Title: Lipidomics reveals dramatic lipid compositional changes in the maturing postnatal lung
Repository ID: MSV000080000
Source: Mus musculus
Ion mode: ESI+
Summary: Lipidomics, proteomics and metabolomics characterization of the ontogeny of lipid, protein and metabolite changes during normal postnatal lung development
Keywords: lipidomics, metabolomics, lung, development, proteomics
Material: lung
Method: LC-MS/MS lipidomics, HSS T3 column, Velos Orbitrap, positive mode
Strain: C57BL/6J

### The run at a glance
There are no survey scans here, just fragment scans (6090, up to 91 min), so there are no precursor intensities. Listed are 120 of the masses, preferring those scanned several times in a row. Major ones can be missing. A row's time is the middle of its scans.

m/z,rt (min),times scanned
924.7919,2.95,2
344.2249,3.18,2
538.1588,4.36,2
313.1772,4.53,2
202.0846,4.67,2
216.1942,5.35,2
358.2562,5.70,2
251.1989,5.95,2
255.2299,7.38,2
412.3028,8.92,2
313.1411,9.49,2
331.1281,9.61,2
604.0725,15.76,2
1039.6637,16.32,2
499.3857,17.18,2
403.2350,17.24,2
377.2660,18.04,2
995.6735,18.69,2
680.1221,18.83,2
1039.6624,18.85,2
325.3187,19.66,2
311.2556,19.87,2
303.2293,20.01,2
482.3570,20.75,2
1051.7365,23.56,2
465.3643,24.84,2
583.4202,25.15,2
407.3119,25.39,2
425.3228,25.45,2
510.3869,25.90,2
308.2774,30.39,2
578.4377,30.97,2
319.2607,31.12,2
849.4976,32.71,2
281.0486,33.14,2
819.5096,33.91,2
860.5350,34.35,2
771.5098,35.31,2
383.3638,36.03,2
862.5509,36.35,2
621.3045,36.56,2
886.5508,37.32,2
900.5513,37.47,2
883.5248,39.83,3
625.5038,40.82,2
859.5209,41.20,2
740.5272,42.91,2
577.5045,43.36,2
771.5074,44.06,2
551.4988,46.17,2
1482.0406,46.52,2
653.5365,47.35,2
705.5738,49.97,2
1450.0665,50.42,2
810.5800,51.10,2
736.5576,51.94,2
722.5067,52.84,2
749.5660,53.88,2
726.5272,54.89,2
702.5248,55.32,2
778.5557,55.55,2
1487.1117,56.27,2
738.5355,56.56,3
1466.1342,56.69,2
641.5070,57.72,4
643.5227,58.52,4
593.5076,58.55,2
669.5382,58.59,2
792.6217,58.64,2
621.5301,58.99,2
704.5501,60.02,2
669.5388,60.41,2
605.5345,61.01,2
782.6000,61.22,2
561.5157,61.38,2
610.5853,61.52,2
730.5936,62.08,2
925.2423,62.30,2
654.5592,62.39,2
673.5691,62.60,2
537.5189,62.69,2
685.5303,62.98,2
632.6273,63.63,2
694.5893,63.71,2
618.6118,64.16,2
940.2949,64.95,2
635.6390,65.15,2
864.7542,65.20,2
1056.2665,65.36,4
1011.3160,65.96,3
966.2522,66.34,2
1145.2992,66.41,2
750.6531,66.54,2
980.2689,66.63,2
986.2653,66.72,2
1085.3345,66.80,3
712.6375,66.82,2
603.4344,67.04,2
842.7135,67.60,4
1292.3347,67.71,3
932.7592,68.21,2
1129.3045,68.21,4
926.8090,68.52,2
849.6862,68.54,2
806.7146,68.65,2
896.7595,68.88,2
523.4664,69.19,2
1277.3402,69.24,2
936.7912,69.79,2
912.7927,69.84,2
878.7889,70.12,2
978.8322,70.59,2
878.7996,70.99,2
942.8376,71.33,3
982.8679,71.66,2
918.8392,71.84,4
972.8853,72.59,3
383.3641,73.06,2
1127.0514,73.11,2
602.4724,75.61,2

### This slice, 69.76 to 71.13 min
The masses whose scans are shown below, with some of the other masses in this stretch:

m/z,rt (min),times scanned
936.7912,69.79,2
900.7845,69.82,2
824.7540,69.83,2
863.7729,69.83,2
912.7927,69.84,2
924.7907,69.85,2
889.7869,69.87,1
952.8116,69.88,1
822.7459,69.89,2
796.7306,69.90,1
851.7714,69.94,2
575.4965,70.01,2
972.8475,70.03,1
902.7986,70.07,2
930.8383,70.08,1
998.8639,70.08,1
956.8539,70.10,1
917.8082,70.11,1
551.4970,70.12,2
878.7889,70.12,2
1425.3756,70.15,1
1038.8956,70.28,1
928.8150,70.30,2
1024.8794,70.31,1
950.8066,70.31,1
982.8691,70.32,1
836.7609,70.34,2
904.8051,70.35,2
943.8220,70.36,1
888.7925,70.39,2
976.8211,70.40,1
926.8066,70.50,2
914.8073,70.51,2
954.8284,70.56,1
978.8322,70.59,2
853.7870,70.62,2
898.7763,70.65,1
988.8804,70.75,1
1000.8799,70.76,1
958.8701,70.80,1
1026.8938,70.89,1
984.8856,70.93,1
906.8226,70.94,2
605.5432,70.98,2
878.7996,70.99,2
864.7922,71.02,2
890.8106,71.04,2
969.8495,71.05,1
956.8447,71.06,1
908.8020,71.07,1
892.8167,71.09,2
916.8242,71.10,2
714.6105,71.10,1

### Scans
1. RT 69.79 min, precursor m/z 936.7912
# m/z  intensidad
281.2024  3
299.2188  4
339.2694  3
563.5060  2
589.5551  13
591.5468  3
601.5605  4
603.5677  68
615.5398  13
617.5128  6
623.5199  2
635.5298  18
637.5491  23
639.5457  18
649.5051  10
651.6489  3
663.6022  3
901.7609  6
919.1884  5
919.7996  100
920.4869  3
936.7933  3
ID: Best ion formula, uncertain: C60H106NO6+.

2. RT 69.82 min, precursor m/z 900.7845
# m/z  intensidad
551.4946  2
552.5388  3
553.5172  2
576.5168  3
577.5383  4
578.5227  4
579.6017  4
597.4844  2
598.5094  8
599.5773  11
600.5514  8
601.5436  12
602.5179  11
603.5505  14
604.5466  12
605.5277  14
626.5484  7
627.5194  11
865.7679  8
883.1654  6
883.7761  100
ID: Best ion formula, uncertain: C57H104NO6+. What was isolated is the M+2 isotope of that ion.

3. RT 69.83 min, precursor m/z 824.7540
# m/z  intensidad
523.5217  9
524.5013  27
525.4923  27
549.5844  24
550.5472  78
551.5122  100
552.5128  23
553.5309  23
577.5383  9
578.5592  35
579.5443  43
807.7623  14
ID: Composition C51H100NO6+; not identified further. What was isolated is the M+2 isotope of that ion.

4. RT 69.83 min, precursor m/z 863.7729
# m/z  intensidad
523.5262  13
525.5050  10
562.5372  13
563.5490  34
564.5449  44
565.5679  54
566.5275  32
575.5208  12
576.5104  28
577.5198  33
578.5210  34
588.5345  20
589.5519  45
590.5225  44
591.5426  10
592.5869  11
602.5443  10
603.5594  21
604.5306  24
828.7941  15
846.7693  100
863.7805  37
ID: Composition C53H103N2O6+; not identified further. This ion alone may not settle the call. Estimated probability 0.96.
Peaks:
- 863.7805: C53H103N2O6+ (precursor)
- 846.7693: C53H102N2O5+•
- 591.5426: C37H71N2O3+
- 590.5225: C38H70O4+•
- 589.5519: C39H73O3+
- 575.5208: C34H71O6+
- 563.5490: C36H71N2O2+

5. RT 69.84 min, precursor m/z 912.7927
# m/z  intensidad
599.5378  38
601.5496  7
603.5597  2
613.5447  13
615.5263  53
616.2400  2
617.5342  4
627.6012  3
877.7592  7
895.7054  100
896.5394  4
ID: Composition C58H106NO6+; not identified further.

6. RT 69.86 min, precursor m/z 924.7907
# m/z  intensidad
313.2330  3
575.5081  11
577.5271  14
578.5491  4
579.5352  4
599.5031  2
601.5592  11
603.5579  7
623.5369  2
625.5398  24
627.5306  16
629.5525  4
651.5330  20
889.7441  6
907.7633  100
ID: Best ion formula, uncertain: C59H106NO6+. This scan alone may not settle the call.

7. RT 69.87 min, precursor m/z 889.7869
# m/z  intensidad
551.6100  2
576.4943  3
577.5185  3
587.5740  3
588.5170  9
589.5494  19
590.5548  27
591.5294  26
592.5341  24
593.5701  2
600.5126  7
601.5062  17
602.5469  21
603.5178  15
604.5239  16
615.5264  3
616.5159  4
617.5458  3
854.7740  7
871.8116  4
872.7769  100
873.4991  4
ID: Best ion formula, uncertain: C55H105N2O6+. This ion alone may not settle the call.

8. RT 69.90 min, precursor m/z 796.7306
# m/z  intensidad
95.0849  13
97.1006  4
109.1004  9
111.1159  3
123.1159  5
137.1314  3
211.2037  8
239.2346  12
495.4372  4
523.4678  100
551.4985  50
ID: triacylglycerol; TG 46:0; C49H94O6; [M+NH4]+.
Peaks:
- 551.4985: C35H67O4+
- 523.4678: C33H63O4+
- 239.2346: C16H31O+
- 211.2037: C14H27O+
- 123.1159: C9H15+
- 109.1004: C8H13+
- 97.1006: C7H13+
- 95.0849: C7H11+

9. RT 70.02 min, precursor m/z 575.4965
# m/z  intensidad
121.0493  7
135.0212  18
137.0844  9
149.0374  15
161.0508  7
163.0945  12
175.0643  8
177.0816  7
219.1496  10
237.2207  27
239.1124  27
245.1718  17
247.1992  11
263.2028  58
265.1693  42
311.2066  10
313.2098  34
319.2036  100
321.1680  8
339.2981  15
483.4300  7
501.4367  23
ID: Composition C37H67O4+; not identified further. This scan alone may not settle the call. Some main peaks are unassigned, so the spectrum may be mixed.

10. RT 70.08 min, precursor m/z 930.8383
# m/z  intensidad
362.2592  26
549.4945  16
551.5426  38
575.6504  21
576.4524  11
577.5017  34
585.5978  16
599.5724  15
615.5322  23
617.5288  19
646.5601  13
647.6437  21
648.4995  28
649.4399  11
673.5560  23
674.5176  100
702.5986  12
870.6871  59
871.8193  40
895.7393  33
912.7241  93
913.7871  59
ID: Best ion formula, uncertain: C59H112NO6+.

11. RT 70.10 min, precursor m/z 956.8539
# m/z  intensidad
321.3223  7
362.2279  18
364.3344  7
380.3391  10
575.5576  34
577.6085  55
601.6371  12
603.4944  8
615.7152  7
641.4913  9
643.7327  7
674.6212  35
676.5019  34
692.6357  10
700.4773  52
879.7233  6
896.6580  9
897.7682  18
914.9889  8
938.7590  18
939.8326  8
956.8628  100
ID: Best ion formula, uncertain: C61H114NO6+.

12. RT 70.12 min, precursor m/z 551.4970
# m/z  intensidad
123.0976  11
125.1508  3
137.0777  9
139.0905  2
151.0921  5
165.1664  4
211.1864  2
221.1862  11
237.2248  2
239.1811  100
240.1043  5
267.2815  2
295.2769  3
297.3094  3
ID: Composition C35H67O4+; not identified further. This scan alone may not settle the call.

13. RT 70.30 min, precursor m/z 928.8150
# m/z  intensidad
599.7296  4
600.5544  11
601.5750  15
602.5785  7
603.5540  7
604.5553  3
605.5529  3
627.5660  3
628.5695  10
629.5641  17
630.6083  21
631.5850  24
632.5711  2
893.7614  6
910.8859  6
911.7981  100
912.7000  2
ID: Best ion formula, uncertain: C59H108NO6+. What was isolated is the M+2 isotope of that ion.

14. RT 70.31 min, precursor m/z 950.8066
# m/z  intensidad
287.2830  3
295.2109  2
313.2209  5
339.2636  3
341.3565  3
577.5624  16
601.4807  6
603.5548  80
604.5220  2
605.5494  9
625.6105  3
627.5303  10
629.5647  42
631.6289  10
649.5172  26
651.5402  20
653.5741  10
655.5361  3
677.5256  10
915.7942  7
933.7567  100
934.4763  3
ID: Best ion formula, uncertain: C61H108NO6+. Estimated probability 0.76. Class: Glycerolipids.
Peaks:
- 651.5402: C39H73NO6+•
- 649.5172: C43H69O4+
- 629.5647: C38H77O6+
- 627.5303: C41H71O4+
- 603.5548: C39H73NO3+•
- 601.4807: C38H65O5+

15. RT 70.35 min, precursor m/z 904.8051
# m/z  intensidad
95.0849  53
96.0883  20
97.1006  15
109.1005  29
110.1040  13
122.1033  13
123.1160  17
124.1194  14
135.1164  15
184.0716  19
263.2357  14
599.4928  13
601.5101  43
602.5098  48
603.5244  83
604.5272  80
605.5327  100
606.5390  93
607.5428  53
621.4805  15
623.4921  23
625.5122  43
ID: By mass alone: 135.1164 C10H15+, 123.1160 C9H15+, 109.1005 C8H13+, 97.1006 C7H13+, 95.0849 C7H11+.

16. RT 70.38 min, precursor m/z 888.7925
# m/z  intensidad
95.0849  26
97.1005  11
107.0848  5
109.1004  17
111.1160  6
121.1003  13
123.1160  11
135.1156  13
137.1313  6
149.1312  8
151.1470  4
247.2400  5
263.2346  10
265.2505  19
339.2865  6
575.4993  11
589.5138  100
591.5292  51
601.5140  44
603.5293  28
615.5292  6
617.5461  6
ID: triacylglycerol; TG 53:3; C56H102O6; [M+NH4]+.
Peaks:
- 617.5461: C40H73O4+
- 615.5292: C40H71O4+
- 603.5293: C39H71O4+
- 601.5140: C39H69O4+
- 591.5292: C38H71O4+
- 589.5138: C38H69O4+
- 575.4993: C37H67O4+
- 339.2865: C21H39O3+
- 265.2505: C18H33O+
- 263.2346: C18H31O+
- 247.2400: C18H31+
- 151.1470: C11H19+
- 149.1312: C11H17+
- 137.1313: C10H17+
- 135.1156: C10H15+
- 123.1160: C9H15+
- 121.1003: C9H13+
- 111.1160: C8H15+
- 109.1004: C8H13+
- 107.0848: C8H11+
- 97.1005: C7H13+
- 95.0849: C7H11+

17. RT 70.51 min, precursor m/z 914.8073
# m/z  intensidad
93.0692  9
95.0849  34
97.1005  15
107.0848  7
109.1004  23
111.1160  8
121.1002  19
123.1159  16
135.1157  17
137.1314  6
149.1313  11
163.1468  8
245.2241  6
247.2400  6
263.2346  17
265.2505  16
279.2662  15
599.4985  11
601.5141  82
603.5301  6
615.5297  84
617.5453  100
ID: Lipid: TG 55:4 (C58H104O6, [M+NH4]+). Sum composition; the individual chains are not resolved.
Peaks:
- 617.5453: C40H73O4+
- 615.5297: C40H71O4+
- 603.5301: C39H71O4+
- 601.5141: C39H69O4+
- 599.4985: C39H67O4+
- 279.2662: C19H35O+
- 265.2505: C18H33O+
- 263.2346: C18H31O+
- 247.2400: C18H31+
- 245.2241: C18H29+
- 163.1468: C12H19+
- 149.1313: C11H17+
- 137.1314: C10H17+
- 135.1157: C10H15+
- 123.1159: C9H15+
- 121.1002: C9H13+
- 111.1160: C8H15+
- 109.1004: C8H13+
- 107.0848: C8H11+
- 97.1005: C7H13+
- 95.0849: C7H11+
- 93.0692: C7H9+

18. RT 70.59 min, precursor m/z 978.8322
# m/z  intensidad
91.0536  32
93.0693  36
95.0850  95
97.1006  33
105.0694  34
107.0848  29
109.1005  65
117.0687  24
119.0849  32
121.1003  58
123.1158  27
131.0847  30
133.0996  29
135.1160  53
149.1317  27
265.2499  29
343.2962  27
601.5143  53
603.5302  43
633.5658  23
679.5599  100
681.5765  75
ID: By mass alone: 149.1317 C11H17+, 135.1160 C10H15+, 133.0996 C10H13+, 131.0847 C10H11+, 123.1158 C9H15+, 121.1003 C9H13+, 119.0849 C9H11+, 117.0687 C9H9+, 109.1005 C8H13+, 107.0848 C8H11+, 105.0694 C8H9+, 97.1006 C7H13+, 95.0850 C7H11+, 93.0693 C7H9+, 91.0536 C7H7+.

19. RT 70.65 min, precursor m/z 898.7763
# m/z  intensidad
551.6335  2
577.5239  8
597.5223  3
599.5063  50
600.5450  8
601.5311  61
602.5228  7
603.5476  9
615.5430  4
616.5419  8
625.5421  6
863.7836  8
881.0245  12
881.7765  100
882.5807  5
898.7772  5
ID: Best ion formula, uncertain: C57H104NO6+. Estimated probability 0.84. Class: Glycerolipids.
Peaks:
- 898.7772: C57H104NO6+ (precursor)
- 881.7765: C57H103NO5+•

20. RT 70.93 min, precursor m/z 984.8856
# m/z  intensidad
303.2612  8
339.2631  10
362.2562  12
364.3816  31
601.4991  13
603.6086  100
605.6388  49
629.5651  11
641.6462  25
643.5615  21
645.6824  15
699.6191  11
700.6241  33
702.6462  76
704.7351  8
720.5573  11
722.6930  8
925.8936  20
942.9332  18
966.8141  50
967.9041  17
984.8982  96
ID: triacylglycerol; TG 60:4; C63H114O6; [M+NH4]+.
Peaks:
- 984.8982: C63H118NO6+ (precursor)
- 702.6462: C46H86O4+•
- 643.5615: C42H75O4+
- 629.5651: C38H77O6+

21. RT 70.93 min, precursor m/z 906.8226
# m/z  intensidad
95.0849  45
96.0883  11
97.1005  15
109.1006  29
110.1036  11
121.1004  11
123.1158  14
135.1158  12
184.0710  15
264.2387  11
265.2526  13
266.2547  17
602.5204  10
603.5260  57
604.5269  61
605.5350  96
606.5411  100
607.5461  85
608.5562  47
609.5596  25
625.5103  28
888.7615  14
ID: By mass alone: 135.1158 C10H15+, 123.1158 C9H15+, 121.1004 C9H13+, 109.1006 C8H13+, 97.1005 C7H13+, 95.0849 C7H11+.

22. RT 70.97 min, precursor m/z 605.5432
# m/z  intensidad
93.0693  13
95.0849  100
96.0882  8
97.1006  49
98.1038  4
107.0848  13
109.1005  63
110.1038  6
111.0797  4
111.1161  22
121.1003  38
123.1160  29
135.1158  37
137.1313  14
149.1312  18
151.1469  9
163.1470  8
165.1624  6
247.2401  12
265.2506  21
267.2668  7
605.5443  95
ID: Composition C39H73O4+; not identified further. Estimated probability 0.96. Class: Glycerolipids.
Peaks:
- 605.5443: C39H73O4+ (precursor)
- 267.2668: C18H35O+
- 265.2506: C18H33O+
- 247.2401: C18H31+
- 165.1624: C12H21+
- 163.1470: C12H19+
- 151.1469: C11H19+
- 149.1312: C11H17+
- 137.1313: C10H17+
- 135.1158: C10H15+
- 123.1160: C9H15+
- 121.1003: C9H13+
- 111.1161: C8H15+
- 111.0797: C7H11O+
- 109.1005: C8H13+
- 107.0848: C8H11+
- 97.1006: C7H13+
- 95.0849: C7H11+
- 93.0693: C7H9+

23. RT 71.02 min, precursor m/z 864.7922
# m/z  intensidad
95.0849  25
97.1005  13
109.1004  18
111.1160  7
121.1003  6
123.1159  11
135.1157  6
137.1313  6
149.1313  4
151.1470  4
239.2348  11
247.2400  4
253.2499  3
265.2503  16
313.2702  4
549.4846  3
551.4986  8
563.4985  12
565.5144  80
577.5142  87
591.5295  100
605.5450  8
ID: Lipid: TG 51:1 (C54H102O6, [M+NH4]+).
Peaks:
- 605.5450: C39H73O4+
- 591.5295: C38H71O4+
- 577.5142: C37H69O4+
- 565.5144: C36H69O4+
- 563.4985: C36H67O4+
- 551.4986: C35H67O4+
- 265.2503: C18H33O+
- 247.2400: C18H31+
- 239.2348: C16H31O+
- 151.1470: C11H19+
- 137.1313: C10H17+
- 135.1157: C10H15+
- 123.1159: C9H15+
- 121.1003: C9H13+
- 111.1160: C8H15+
- 109.1004: C8H13+
- 97.1005: C7H13+
- 95.0849: C7H11+

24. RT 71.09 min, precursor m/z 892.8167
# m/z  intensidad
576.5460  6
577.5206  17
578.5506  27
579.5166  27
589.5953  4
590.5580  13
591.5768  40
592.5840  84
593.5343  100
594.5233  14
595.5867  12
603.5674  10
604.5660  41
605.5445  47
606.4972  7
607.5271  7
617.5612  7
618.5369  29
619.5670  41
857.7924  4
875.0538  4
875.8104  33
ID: Best ion formula, uncertain: C56H108NO6+. What was isolated is the M+2 isotope of that ion.

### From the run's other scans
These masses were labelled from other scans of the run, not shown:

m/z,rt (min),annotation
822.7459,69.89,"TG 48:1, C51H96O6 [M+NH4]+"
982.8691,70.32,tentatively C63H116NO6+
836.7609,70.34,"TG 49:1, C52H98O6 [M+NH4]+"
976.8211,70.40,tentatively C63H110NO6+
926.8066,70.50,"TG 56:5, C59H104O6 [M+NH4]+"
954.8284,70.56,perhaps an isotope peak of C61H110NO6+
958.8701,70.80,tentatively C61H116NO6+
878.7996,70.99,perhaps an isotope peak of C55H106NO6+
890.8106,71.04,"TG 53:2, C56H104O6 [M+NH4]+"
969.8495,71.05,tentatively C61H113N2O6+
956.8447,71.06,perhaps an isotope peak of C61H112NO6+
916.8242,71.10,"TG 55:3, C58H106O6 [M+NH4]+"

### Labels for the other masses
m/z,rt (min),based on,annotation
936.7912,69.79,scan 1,tentatively C60H106NO6+
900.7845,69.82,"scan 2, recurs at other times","perhaps an isotope peak of C57H104NO6+ (perhaps background, or a peak's tail)"
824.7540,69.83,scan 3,perhaps an isotope peak of C51H100NO6+
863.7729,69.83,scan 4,probably C53H103N2O6+
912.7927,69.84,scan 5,probably C58H106NO6+
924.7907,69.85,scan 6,tentatively C59H106NO6+
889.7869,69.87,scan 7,tentatively C55H105N2O6+
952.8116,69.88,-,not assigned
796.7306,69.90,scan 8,"TG 46:0, C49H94O6 [M+NH4]+"
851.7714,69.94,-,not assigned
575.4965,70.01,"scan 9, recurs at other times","probably C37H67O4+ (the spectrum may be mixed) (perhaps background, or a peak's tail)"
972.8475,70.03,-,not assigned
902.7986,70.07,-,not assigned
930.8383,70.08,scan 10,tentatively C59H112NO6+
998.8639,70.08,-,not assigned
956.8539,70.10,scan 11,tentatively C61H114NO6+
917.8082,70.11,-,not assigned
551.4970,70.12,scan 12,probably C35H67O4+
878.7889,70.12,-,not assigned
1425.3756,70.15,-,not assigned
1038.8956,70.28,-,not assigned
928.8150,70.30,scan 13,perhaps an isotope peak of C59H108NO6+
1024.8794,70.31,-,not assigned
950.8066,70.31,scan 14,tentatively C61H108NO6+
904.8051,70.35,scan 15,not assigned
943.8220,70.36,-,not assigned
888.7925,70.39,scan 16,"TG 53:3, C56H102O6 [M+NH4]+"
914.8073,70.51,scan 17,"TG 55:4, C58H104O6 [M+NH4]+"
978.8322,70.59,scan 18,not assigned
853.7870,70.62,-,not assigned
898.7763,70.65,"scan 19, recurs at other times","tentatively C57H104NO6+ (perhaps background, or a peak's tail)"
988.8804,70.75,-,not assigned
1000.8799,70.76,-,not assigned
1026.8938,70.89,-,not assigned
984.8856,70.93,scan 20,"TG 60:4, C63H114O6 [M+NH4]+"
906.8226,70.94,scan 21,not assigned
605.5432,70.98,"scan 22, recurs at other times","C39H73O4+ (perhaps background, or a peak's tail)"
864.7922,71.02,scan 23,"TG 51:1, C54H102O6 [M+NH4]+"
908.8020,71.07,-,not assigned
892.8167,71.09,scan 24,perhaps an isotope peak of C56H108NO6+
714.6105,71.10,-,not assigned